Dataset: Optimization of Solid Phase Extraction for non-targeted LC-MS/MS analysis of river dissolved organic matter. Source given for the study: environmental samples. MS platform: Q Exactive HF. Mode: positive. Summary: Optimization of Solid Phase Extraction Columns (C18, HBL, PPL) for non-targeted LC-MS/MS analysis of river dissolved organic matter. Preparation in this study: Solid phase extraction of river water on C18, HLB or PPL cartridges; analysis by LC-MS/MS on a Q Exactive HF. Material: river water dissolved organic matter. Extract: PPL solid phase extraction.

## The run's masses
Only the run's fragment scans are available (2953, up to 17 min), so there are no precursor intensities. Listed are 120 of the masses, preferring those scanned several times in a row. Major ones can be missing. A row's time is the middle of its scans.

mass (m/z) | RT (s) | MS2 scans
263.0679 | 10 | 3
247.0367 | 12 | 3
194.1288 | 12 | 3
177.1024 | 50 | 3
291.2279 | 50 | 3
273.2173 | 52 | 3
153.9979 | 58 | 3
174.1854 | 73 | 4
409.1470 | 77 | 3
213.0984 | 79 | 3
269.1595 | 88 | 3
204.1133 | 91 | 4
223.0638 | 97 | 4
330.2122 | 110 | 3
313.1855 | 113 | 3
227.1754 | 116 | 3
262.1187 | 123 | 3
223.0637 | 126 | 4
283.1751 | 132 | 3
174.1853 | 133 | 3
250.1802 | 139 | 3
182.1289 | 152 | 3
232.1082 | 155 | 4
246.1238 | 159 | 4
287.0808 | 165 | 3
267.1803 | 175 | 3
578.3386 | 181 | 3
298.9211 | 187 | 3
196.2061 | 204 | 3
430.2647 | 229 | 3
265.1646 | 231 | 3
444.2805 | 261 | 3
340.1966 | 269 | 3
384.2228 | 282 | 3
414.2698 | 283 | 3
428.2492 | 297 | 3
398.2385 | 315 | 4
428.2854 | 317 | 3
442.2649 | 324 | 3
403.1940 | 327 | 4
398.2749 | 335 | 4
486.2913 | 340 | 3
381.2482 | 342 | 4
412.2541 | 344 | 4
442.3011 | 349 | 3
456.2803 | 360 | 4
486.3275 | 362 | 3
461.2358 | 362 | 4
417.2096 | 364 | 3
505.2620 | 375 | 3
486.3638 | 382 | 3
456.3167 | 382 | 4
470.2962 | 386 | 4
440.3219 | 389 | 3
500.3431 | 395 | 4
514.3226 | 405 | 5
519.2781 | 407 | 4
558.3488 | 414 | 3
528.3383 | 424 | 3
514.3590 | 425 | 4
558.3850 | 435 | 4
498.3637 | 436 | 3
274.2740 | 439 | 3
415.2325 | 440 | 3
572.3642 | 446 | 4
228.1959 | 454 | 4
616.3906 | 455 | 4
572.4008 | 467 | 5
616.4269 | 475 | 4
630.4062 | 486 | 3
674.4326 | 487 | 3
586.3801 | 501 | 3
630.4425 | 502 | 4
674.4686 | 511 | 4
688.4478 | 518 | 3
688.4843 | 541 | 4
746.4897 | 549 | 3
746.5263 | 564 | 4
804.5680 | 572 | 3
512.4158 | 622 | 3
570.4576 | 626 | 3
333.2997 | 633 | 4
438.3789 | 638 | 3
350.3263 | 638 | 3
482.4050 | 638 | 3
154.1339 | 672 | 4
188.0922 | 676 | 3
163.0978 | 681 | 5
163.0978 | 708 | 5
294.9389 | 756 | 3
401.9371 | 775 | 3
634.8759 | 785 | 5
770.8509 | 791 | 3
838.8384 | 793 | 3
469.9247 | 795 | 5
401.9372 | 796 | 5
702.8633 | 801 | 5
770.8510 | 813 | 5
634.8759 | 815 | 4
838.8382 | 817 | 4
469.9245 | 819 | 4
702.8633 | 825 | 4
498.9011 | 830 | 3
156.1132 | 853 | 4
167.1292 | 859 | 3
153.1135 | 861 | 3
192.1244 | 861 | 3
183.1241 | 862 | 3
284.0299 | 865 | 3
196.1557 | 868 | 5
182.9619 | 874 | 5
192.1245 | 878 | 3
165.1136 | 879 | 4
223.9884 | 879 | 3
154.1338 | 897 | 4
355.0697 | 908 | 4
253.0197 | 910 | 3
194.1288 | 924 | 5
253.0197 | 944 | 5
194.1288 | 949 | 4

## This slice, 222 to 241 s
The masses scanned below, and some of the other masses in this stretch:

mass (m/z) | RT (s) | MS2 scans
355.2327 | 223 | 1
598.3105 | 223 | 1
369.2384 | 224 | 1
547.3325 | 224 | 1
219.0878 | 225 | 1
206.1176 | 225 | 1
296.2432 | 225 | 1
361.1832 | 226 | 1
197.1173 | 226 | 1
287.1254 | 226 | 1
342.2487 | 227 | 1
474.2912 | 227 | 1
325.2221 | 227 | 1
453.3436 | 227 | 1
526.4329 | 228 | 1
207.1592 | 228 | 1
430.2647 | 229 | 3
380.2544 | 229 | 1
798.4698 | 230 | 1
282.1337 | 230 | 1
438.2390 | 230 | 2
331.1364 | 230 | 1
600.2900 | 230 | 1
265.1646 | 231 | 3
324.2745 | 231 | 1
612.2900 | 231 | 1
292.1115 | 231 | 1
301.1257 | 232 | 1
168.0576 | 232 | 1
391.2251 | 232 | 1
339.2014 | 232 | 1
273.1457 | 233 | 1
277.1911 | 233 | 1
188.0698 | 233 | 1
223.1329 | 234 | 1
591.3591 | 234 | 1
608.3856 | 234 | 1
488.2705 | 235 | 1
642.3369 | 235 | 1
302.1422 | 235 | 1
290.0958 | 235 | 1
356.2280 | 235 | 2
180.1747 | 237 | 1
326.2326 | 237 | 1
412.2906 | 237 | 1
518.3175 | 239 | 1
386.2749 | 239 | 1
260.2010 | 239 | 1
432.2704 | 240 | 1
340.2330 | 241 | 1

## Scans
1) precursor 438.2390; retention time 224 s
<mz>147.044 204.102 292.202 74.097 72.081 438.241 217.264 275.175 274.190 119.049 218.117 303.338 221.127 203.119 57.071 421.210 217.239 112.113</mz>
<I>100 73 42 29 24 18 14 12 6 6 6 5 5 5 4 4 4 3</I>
C25H31N3O4, [M+H]+: Dicoumaroyl Spermidine or an isomer (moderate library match). O=C(C=Cc1ccc(O)cc1)NCCCCNCCCNC(=O)C=Cc1ccc(O)cc1. Class: Benzenoids / Benzene and substituted derivatives.
Assigned peaks: 72.081 C4H10N+; 119.049 C8H7O+; 147.044 C9H7O2+; 204.102 C12H14NO2+; 275.175 C16H23N2O2+; 292.202 C16H26N3O2+; 438.241 C25H32N3O4+ (precursor)

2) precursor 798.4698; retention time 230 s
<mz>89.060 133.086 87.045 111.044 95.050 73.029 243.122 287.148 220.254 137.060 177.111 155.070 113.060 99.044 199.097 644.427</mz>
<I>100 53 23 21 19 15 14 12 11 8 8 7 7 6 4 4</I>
Fragments with one fitting formula: 155.070 C8H11O3+, 137.060 C8H9O2+, 133.086 C6H13O3+, 113.060 C6H9O2+, 111.044 C6H7O2+, 99.044 C5H7O2+, 95.050 C6H7O+, 89.060 C4H9O2+, 87.045 C4H7O2+, 73.029 C3H5O2+. Often a marker: 133.086 (polyethylene glycol unit), 89.060 (polyethylene glycol unit); isomers are possible.

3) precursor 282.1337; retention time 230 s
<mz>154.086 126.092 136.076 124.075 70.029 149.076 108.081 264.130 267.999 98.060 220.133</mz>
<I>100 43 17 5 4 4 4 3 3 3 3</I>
Composition C14H20NO5+; not identified further.
Assigned peaks: 70.029 C3H4NO+; 124.075 C7H10NO+; 126.092 C7H12NO+; 136.076 C8H10NO+; 154.086 C8H12NO2+

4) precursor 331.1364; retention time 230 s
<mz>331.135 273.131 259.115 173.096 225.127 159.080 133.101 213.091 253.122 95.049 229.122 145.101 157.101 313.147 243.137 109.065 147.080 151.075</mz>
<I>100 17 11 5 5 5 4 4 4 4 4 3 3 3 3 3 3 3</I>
Likely formula C13H24O8 ([M+Na]+, ion C13H24NaO8+). This ion alone may not settle the call.
Assigned peaks: 95.049 C6H7O+; 109.065 C7H9O+; 133.101 C10H13+; 145.101 C11H13+; 147.080 C10H11O+; 151.075 C9H11O2+; 157.101 C12H13+; 159.080 C11H11O+; 173.096 C12H13O+; 259.115 C10H20NaO6+ loss of C3H4O2; 273.131 C11H22NaO6+ loss of C2H2O2; 331.135 C13H24NaO8+ (precursor)

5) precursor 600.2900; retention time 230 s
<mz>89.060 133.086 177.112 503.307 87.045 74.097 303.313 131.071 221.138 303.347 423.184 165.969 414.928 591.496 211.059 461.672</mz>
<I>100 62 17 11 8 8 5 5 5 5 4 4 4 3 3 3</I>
Tentatively O=S(=O)(O)OCCOCCOCCOCCOCCOCCOCCOCCOCCOCCOCCO (C22H46O15S, [M+NH4]+).
Assigned peaks: 87.045 C4H7O2+; 89.060 C4H9O2+; 131.071 C6H11O3+; 133.086 C6H13O3+; 177.112 C8H17O4+; 221.138 C10H21O5+; 503.307 C22H47O12+ loss of H3NO3S
Structure candidates for C22H46O15S [M+NH4]+, most likely first: O=S(=O)(O)OCCOCCOCCOCCOCCOCCOCCOCCOCCOCCOCCO (64%); none of these (36%)

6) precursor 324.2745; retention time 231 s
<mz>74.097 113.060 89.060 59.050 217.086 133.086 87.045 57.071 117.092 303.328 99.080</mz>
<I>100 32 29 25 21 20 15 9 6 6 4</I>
Ion formula probably C16H38NO5+.
Assigned peaks: 57.071 C4H9+; 59.050 C3H7O+; 87.045 C4H7O2+; 89.060 C4H9O2+; 99.080 C6H11O+; 113.060 C6H9O2+; 117.092 C6H13O2+; 133.086 C6H13O3+

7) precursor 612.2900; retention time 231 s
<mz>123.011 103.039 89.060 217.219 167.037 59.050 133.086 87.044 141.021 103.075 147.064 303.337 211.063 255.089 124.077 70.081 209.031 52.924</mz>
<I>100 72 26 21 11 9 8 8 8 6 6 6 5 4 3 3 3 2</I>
Fragments with one fitting formula: 133.086 C6H13O3+, 103.075 C5H11O2+, 103.039 C4H7O3+, 89.060 C4H9O2+, 87.044 C4H7O2+. Often a marker: 89.060 (polyethylene glycol unit); isomers are possible.

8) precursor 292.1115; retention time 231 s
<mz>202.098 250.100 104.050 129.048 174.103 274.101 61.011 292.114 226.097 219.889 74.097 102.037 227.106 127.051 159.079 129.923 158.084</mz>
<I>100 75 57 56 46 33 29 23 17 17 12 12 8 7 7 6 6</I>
Likely formula C14H17N3O2S ([M+H]+, ion C14H18N3O2S+). Likely class: Azoles.
Assigned peaks: 61.011 C2H5S+; 74.097 C4H12N+; 102.037 C4H8NS+; 104.050 C7H6N+; 127.051 C5H7N2O2+; 129.048 C5H9N2S+; 174.103 C10H12N3+; 202.098 C11H12N3O+ loss of C3H6OS; 226.097 C13H12N3O+; 250.100 C12H16N3OS+ loss of C2H2O; 274.101 C14H16N3OS+ loss of H2O; 292.114 C14H18N3O2S+ (precursor)
Structure candidates for C14H17N3O2S [M+H]+, most likely first: CSCC(=O)Nc1c(C)n(C)n(-c2ccccc2)c1=O (15%); CSCc1c(NC(C)=O)c(=O)n(-c2ccccc2)n1C (in silico) (6%); none of these (79%)

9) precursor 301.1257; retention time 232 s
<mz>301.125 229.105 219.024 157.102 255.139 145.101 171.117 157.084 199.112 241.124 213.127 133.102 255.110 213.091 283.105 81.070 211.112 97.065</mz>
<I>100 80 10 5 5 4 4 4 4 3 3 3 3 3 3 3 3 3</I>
Likely formula C12H22O7 ([M+Na]+, ion C12H22NaO7+). This ion alone may not settle the call.
Assigned peaks: 145.101 C11H13+; 157.084 C6H14NaO3+; 157.102 C12H13+; 229.105 C9H18NaO5+ loss of C3H4O2; 301.125 C12H22NaO7+ (precursor)

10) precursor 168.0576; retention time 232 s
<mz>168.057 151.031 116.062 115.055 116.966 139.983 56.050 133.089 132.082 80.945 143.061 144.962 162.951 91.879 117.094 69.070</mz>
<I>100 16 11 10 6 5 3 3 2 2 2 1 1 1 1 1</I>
Likely formula C9H10ClN ([M+H]+, ion C9H11ClN+).
Assigned peaks: 56.050 C3H6N+; 69.070 C5H9+ loss of C4H2ClN; 116.062 C9H8+•; 132.082 C9H10N+ loss of HCl; 151.031 C9H8Cl+ loss of NH3; 168.057 C9H11ClN+ (precursor)
Structure candidates for C9H10ClN [M+H]+, most likely first: 1-(4-chlorophenyl)cyclopropan-1-amine, NC1(c2ccc(Cl)cc2)CC1 (21%); none of these (79%)

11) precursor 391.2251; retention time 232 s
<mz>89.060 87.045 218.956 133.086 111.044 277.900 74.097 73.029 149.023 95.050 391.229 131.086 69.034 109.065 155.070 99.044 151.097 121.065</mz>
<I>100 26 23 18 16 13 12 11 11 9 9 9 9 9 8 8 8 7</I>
Fragments with one fitting formula: 155.070 C8H11O3+, 151.097 C6H15O4+, 149.023 C8H5O3+, 133.086 C6H13O3+, 131.086 C10H11+, 121.065 C8H9O+, 111.044 C6H7O2+, 109.065 C7H9O+, 99.044 C5H7O2+, 95.050 C6H7O+, 89.060 C4H9O2+. Often a marker: 133.086 (polyethylene glycol unit), 89.060 (polyethylene glycol unit); isomers are possible.

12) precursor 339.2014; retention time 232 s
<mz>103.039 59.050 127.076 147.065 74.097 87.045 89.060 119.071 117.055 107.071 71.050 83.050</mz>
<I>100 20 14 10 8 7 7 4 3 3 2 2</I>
Likely formula C15H30O8 ([M+H]+, ion C15H31O8+).
Assigned peaks: 59.050 C3H7O+; 87.045 C4H7O2+; 89.060 C4H9O2+; 103.039 C4H7O3+; 119.071 C5H11O3+; 127.076 C7H11O2+; 147.065 C6H11O4+

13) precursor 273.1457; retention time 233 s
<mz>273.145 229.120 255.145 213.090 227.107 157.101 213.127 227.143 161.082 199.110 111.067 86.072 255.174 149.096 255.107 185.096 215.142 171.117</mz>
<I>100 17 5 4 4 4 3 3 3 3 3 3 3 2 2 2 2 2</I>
Tentative formulas, best first: C13H17N6O+ 0.45. Fragments with one fitting formula: 161.082 C8H9N4+, 149.096 C10H13O+, 111.067 C4H7N4+, 86.072 C3H8N3+.

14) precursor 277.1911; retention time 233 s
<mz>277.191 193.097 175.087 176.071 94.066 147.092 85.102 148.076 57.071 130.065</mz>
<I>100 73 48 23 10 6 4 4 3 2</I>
Likely formula C16H24N2O2 ([M+H]+, ion C16H25N2O2+).
Assigned peaks: 85.102 C6H13+; 94.066 C6H8N+; 147.092 C9H11N2+; 148.076 C9H10NO+; 175.087 C10H11N2O+; 176.071 C10H10NO2+; 193.097 C10H13N2O2+ loss of C6H12; 277.191 C16H25N2O2+ (precursor)

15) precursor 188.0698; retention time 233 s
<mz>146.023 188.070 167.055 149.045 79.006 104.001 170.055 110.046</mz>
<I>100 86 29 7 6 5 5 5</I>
[M+H]+ of C6H10ClN5: Deethylatrazine, CC(C)Nc1nc(N)nc(Cl)n1. Likely class: Triazines.
Structure candidates for C6H10ClN5 [M+H]+, most likely first: Deethylatrazine, CC(C)Nc1nc(N)nc(Cl)n1 (90%); none of these (10%)

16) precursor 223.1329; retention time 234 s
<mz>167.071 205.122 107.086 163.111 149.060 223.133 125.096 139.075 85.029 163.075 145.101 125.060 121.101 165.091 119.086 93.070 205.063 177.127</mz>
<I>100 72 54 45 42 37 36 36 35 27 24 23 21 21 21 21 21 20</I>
Composition C13H19O3+; not identified further.
Assigned peaks: 85.029 C4H5O2+; 93.070 C7H9+; 107.086 C8H11+; 119.086 C9H11+; 121.101 C9H13+; 125.060 C7H9O2+ loss of C6H10O; 125.096 C8H13O+ loss of C5H6O2; 139.075 C8H11O2+ loss of C5H8O; 145.101 C11H13+ loss of C2H6O3; 149.060 C9H9O2+ loss of C4H10O; 163.075 C10H11O2+ loss of C3H8O; 165.091 C10H13O2+ loss of C3H6O; 167.071 C9H11O3+ loss of C4H8; 177.127 C12H17O+ loss of CH2O2; 205.122 C13H17O2+ loss of H2O; 223.133 C13H19O3+ (precursor)

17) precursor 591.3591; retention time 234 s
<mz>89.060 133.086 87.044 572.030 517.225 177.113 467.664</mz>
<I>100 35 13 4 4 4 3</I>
[M+H]+ of C26H54O14: HO-PEG13-OH, OCCOCCOCCOCCOCCOCCOCCOCCOCCOCCOCCOCCOCCO. Likely class: Organooxygen compounds.
Assigned peaks: 87.044 C4H7O2+; 89.060 C4H9O2+; 133.086 C6H13O3+
Structure candidates for C26H54O14 [M+H]+, most likely first: HO-PEG13-OH, OCCOCCOCCOCCOCCOCCOCCOCCOCCOCCOCCOCCOCCO (96%); none of these (4%)

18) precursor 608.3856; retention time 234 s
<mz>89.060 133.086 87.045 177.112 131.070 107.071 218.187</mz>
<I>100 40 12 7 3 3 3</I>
Elutes with scan 17, and together they fit one molecule, C26H54O14, as [M+H]+ there and [M+NH4]+ here. [M+NH4]+ of C26H54O14: HO-PEG13-OH, OCCOCCOCCOCCOCCOCCOCCOCCOCCOCCOCCOCCOCCO. Likely class: Organooxygen compounds.
Assigned peaks: 87.045 C4H7O2+; 89.060 C4H9O2+; 133.086 C6H13O3+; 177.112 C8H17O4+
Structure candidates for C26H54O14 [M+NH4]+, most likely first: HO-PEG13-OH, OCCOCCOCCOCCOCCOCCOCCOCCOCCOCCOCCOCCOCCO (97%); none of these (3%)

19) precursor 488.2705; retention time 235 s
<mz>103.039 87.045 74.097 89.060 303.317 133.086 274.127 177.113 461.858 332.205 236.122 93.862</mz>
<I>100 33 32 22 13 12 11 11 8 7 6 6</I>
Composition C20H42NO12+; not identified further. Likely class: Carboxylic acids and derivatives.
Assigned peaks: 87.045 C4H7O2+; 89.060 C4H9O2+; 103.039 C4H7O3+; 133.086 C6H13O3+; 177.113 C8H17O4+

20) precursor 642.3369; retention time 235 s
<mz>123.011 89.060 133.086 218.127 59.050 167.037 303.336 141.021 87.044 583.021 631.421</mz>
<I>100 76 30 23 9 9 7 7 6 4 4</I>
Fragments with one fitting formula: 133.086 C6H13O3+, 89.060 C4H9O2+, 87.044 C4H7O2+. Often a marker: 133.086 (polyethylene glycol unit), 89.060 (polyethylene glycol unit); isomers are possible.

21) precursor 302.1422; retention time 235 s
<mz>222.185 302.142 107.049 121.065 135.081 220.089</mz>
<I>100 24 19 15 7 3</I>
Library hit: Tapentadol O-sulfate; C14H23NO4S; [M+H]+; c1ccc(OS(=O)(=O)O)cc1C(CC)C(C)CN(C)C. Isomers are not excluded.
Assigned peaks: 107.049 C7H7O+; 121.065 C8H9O+; 135.081 C9H11O+; 222.185 C14H24NO+ loss of SO3; 302.142 C14H24NO4S+ (precursor)

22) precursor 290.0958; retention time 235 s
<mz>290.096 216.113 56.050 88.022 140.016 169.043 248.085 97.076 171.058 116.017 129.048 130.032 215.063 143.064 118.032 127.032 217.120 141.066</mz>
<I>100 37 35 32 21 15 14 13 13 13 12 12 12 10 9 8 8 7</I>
Tentatively Cc1c(N2CSCC2=O)c(=O)n(-c2ccccc2)n1C (C14H15N3O2S, [M+H]+).
Assigned peaks: 56.050 C3H6N+; 88.022 C3H6NS+; 97.076 C5H9N2+; 116.017 C4H6NOS+; 118.032 C4H8NOS+; 127.032 C5H7N2S+; 129.048 C5H9N2S+; 130.032 C5H8NOS+; 140.016 C6H6NOS+; 141.066 C6H9N2O2+; 143.064 C6H11N2S+; 169.043 C7H9N2OS+; 171.058 C7H11N2OS+; 215.063 C12H11N2S+ loss of C2H5NO2; 216.113 C12H14N3O+ loss of C2H2OS; 217.120 C12H15N3O+•; 248.085 C12H14N3OS+ loss of C2H2O; 290.096 C14H16N3O2S+ (precursor)
Structure candidates for C14H15N3O2S [M+H]+, most likely first: Cc1c(N2CSCC2=O)c(=O)n(-c2ccccc2)n1C (60%); none of these (40%)

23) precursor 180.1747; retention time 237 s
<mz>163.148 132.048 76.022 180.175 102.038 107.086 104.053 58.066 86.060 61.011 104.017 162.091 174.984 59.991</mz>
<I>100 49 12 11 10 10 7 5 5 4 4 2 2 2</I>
Composition C12H22N+; not identified further.
Assigned peaks: 58.066 C3H8N+; 107.086 C8H11+ loss of C4H11N; 163.148 C12H19+ loss of NH3; 180.175 C12H22N+ (precursor)

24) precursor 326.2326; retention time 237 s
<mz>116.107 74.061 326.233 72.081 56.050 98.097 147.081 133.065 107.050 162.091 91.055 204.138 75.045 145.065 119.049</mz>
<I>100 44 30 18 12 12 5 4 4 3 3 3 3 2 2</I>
[M+H]+, C18H31NO4, CC(C)NCC(O)COc1ccc(COCCOC(C)C)cc1, Bisoprolol [level 2]. Belongs to Benzene and substituted derivatives.
Assigned peaks: 56.050 C3H6N+; 72.081 C4H10N+; 74.061 C3H8NO+; 75.045 C3H7O2+; 91.055 C7H7+ benzyl/tropylium; 98.097 C6H12N+; 107.050 C7H7O+ hydroxybenzyl; 116.107 C6H14NO+; 119.049 C8H7O+; 133.065 C9H9O+; 145.065 C10H9O+; 147.081 C10H11O+; 162.091 C10H12NO+; 326.233 C18H32NO4+ (precursor)

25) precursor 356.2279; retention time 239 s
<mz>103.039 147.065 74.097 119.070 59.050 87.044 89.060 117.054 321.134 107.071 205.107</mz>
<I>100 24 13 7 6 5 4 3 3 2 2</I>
Elutes with scan 12, and the two masses fit one molecule, C15H30O8, as [M+H]+ there and [M+NH4]+ here. So this ion is probably C15H34NO8+.
Assigned peaks: 59.050 C3H7O+; 87.044 C4H7O2+; 103.039 C4H7O3+; 119.070 C5H11O3+; 147.065 C6H11O4+

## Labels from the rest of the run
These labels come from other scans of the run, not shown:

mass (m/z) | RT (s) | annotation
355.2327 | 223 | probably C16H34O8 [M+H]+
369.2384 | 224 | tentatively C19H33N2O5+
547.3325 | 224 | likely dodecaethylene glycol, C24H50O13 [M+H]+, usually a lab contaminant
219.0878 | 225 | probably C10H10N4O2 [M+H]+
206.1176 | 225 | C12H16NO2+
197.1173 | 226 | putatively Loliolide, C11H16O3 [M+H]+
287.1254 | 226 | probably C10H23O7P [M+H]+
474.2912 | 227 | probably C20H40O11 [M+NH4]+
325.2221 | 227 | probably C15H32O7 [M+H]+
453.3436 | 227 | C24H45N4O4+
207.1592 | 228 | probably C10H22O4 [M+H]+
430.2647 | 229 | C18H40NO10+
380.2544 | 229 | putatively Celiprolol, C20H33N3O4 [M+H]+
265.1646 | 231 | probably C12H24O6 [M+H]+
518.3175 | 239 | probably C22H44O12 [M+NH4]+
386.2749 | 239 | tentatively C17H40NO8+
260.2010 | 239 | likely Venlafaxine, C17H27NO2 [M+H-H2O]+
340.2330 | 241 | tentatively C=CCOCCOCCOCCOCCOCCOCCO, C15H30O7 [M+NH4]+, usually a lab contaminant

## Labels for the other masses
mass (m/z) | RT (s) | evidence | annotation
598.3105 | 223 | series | probably a PEG-type polymer or detergent, in a series 44.026 Da apart in neutral mass
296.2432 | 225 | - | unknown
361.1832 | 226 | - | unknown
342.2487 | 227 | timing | probably [M+NH4]+ of the molecule that gives 325.2221 (C15H32O7)
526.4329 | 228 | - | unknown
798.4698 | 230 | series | probably a PEG-type polymer or detergent, in a series 44.026 Da apart in neutral mass
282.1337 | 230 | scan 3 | C14H20NO5+
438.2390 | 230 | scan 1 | tentatively Dicoumaroyl Spermidine or an isomer, C25H31N3O4 [M+H]+
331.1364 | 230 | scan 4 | probably C13H24O8 [M+Na]+
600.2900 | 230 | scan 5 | tentatively O=S(=O)(O)OCCOCCOCCOCCOCCOCCOCCOCCOCCOCCOCCO, C22H46O15S [M+NH4]+, usually a lab contaminant
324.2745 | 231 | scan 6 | tentatively C16H38NO5+
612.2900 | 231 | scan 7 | unknown
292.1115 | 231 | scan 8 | probably C14H17N3O2S [M+H]+
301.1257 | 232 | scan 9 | probably C12H22O7 [M+Na]+
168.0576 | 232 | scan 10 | probably C9H10ClN [M+H]+
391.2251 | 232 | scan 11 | unknown
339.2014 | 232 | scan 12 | probably C15H30O8 [M+H]+
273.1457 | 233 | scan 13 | unknown
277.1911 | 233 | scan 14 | probably C16H24N2O2 [M+H]+
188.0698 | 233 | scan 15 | Deethylatrazine, C6H10ClN5 [M+H]+
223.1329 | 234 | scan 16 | C13H19O3+
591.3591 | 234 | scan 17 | HO-PEG13-OH, C26H54O14 [M+H]+, usually a lab contaminant
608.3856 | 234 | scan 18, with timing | probably [M+NH4]+ of the molecule that gives 591.3591 (HO-PEG13-OH), usually a lab contaminant
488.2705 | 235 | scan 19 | C20H42NO12+
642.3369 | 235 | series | probably a PEG-type polymer or detergent, in a series 44.026 Da apart in neutral mass
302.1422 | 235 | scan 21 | putatively Tapentadol O-sulfate, C14H23NO4S [M+H]+
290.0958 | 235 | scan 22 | tentatively Cc1c(N2CSCC2=O)c(=O)n(-c2ccccc2)n1C, C14H15N3O2S [M+H]+
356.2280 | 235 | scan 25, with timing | probably [M+NH4]+ of the molecule that gives 339.2014 (C15H30O8)
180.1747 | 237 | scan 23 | C12H22N+
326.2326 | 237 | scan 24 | putatively Bisoprolol, C18H31NO4 [M+H]+
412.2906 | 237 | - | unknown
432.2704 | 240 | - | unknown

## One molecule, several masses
- At 227 s, 2 masses probably come from one molecule, C15H32O7: 325.2221 [M+H]+ and 342.2487 [M+NH4]+.
- At 232 s, 2 masses probably come from one molecule, C15H30O8: 339.2014 [M+H]+ and 356.2280 [M+NH4]+.
- At 234 s, 2 masses probably come from one molecule, HO-PEG13-OH (C26H54O14), usually a lab contaminant: 591.3591 [M+H]+ and 608.3856 [M+NH4]+.